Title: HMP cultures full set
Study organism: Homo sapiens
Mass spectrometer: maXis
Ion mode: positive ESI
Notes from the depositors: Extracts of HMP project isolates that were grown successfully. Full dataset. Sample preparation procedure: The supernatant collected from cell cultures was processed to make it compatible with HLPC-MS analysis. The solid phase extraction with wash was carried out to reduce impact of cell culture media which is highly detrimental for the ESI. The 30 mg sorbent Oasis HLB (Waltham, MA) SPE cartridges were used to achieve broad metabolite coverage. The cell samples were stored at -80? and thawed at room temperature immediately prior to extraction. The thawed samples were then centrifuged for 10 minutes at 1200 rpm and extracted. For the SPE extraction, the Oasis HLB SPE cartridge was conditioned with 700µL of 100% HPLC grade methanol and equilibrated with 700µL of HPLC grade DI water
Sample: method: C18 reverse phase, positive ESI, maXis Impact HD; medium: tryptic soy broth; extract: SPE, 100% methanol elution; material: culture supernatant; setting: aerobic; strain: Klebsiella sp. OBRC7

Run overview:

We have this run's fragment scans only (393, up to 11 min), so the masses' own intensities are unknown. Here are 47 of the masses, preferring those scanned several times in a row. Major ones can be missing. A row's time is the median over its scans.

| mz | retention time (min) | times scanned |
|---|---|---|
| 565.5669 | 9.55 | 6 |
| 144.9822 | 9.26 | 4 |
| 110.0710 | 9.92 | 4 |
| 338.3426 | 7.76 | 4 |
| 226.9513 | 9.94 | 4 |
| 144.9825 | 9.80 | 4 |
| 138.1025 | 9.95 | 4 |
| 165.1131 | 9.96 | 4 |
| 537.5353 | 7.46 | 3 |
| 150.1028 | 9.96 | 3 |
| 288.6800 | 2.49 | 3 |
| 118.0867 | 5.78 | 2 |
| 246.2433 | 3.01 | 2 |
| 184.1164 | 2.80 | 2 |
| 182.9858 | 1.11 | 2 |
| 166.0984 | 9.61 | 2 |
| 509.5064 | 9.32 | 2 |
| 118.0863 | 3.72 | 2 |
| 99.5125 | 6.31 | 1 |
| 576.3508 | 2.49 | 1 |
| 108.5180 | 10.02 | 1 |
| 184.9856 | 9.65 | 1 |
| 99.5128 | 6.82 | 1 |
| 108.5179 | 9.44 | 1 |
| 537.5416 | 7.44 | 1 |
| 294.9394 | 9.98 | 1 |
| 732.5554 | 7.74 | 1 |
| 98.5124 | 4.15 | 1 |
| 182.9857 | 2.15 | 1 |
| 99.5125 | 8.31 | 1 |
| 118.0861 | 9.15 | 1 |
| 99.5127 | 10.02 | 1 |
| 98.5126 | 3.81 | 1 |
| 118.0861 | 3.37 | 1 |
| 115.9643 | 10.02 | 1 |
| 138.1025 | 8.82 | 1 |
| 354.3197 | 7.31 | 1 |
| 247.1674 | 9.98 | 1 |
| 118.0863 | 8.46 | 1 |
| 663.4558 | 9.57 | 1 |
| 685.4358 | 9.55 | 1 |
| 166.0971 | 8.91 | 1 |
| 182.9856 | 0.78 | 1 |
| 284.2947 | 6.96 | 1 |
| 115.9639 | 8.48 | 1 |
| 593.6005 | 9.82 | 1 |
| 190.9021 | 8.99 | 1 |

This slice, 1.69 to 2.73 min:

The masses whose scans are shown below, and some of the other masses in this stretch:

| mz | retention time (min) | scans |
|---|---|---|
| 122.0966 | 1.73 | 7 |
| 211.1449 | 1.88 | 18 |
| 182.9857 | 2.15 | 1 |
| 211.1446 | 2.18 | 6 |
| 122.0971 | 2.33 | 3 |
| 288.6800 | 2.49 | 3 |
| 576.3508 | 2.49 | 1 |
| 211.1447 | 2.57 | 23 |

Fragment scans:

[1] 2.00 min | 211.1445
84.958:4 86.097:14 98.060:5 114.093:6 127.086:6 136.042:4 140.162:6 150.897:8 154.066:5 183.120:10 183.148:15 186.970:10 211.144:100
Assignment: Best ion formula, uncertain: C11H19N2O2+.

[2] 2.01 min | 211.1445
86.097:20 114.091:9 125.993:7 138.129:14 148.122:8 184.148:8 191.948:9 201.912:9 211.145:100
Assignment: Best ion formula, uncertain: C11H19N2O2+.

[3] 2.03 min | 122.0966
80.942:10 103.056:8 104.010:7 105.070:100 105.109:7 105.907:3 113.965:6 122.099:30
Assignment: Ion formula C8H12N+; adduct and structure open. This scan alone may not settle the call. Estimated probability 0.98.
Annotated peaks: 105.070 C8H9+

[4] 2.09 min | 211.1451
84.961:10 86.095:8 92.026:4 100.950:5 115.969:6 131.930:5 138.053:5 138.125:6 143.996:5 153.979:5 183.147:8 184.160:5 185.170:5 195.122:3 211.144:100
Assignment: Ion formula C11H19N2O2+; adduct and structure open. This scan alone may not settle the call.

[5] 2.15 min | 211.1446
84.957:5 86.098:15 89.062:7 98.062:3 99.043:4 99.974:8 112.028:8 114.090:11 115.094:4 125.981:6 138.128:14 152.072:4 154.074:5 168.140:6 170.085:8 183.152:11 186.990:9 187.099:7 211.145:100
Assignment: Best ion formula, uncertain: C11H19N2O2+.

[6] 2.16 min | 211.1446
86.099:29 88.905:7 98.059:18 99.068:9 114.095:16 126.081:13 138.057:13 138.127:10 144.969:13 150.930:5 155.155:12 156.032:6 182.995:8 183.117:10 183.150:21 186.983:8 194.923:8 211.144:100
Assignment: Ion formula C11H19N2O2+; adduct and structure open.

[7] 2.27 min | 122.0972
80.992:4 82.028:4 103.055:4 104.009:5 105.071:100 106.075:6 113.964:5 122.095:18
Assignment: Ion formula C8H12N+; adduct and structure open. This scan alone may not settle the call.

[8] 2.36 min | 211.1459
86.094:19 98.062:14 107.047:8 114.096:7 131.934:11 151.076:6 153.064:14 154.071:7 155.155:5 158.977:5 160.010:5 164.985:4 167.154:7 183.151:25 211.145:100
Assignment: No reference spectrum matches. No formula scored well. Mass differences fit CO to 183.151.

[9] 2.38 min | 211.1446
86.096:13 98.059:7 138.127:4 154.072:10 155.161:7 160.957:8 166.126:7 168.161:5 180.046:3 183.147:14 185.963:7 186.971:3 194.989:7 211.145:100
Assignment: Ion C11H19N2O2+, likely [M+H]+ of C11H18N2O2; structure open.

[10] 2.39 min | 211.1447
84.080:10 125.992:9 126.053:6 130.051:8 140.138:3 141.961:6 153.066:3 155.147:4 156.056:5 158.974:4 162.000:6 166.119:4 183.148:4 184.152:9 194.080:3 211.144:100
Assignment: Ion formula C11H19N2O2+; adduct and structure open. This scan alone may not settle the call.

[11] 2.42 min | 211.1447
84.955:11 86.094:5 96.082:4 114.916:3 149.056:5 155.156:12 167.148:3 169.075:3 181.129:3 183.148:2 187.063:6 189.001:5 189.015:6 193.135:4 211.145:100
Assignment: Ion formula C11H19N2O2+; adduct and structure open. This scan alone may not settle the call.

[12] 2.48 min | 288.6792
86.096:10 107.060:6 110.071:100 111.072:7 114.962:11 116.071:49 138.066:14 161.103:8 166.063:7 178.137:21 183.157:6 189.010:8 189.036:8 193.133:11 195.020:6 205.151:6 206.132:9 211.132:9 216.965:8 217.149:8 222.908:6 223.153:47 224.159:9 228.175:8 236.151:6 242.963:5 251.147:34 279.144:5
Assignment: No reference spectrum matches. No formula scored well. By mass alone: 86.096 C5H12N+.

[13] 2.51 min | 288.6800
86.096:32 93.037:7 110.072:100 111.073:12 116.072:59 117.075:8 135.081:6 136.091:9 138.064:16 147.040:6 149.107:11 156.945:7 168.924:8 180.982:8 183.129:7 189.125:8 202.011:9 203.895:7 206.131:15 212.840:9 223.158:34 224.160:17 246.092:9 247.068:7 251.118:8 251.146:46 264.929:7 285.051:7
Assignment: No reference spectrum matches. No formula scored well. By mass alone: 86.096 C5H12N+. Commonly read as 86.096 (leucine or isoleucine immonium), though other structures fit.

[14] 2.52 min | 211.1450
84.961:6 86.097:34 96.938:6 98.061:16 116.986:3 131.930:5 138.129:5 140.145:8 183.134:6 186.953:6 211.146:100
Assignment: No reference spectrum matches. Formula candidates: C11H19N2O2+, score 0.17. By mass alone: 98.061 C5H8NO+, 86.097 C5H12N+. Commonly read as 86.097 (leucine or isoleucine immonium), though other structures fit.

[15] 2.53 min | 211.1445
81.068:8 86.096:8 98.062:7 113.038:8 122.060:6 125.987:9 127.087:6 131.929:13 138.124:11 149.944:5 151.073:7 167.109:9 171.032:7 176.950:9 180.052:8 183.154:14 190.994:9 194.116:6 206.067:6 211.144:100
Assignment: Best ion formula, uncertain: C11H19N2O2+.

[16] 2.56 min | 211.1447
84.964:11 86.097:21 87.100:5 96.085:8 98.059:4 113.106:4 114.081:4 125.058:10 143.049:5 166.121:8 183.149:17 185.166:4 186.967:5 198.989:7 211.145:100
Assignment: Ion C11H19N2O2+, likely [M+H]+ of C11H18N2O2; structure open.

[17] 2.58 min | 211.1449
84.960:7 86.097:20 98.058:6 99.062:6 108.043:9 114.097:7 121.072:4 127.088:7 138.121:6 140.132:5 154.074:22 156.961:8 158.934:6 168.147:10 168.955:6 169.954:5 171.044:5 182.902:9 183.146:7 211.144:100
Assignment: Ion C11H19N2O2+, likely [M+H]+ of C11H18N2O2; structure open.

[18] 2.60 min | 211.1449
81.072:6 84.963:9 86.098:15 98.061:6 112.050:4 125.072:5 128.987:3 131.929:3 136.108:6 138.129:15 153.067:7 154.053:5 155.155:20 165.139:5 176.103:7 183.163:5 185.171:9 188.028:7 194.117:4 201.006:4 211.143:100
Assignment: Best ion formula, uncertain: C11H19N2O2+.

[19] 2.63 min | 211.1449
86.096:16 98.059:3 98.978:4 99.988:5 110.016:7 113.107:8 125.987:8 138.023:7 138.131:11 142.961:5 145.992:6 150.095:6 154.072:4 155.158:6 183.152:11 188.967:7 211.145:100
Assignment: Best ion formula, uncertain: C11H19N2O2+.

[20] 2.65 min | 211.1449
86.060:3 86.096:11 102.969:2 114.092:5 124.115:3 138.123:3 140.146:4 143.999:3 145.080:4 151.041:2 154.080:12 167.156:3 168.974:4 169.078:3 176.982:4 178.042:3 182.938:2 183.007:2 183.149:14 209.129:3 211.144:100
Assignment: Best ion formula, uncertain: C11H19N2O2+.

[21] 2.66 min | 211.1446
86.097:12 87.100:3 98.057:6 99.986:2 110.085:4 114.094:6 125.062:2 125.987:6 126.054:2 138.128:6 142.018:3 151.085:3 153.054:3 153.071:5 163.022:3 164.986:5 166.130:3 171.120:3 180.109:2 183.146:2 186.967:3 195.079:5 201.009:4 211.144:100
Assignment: Tentatively Cyclo(proline-leucine), CC(C)CC1NC(=O)C2CCCN2C1=O or a related isomer (C11H18N2O2, [M+H]+).

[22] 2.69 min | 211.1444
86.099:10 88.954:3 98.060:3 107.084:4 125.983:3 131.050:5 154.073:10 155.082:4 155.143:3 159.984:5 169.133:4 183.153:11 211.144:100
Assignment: Ion C11H19N2O2+, likely [M+H]+ of C11H18N2O2; structure open.

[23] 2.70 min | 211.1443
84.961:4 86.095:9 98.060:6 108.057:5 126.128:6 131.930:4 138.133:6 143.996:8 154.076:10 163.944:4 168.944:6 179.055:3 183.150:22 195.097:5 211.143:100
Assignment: Ion C11H19N2O2+, likely [M+H]+ of C11H18N2O2; structure open.

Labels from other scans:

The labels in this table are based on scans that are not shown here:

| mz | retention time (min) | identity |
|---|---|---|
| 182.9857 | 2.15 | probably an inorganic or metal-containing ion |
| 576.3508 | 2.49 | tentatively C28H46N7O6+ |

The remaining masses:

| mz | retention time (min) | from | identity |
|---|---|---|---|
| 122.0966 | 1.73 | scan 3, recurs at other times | probably C8H12N+ (perhaps background, or a peak's tail) |
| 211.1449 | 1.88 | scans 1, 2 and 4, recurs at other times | tentatively C11H19N2O2+ (perhaps background, or a peak's tail) |
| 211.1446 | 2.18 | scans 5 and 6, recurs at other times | tentatively C11H19N2O2+ (perhaps background, or a peak's tail) |
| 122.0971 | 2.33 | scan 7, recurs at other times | probably C8H12N+ (perhaps background, or a peak's tail) |
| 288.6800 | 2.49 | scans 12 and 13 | not assigned |
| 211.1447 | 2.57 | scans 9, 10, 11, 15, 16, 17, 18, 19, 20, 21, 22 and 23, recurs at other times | tentatively Cyclo(proline-leucine) or an isomer, C11H18N2O2 [M+H]+ (perhaps background, or a peak's tail) |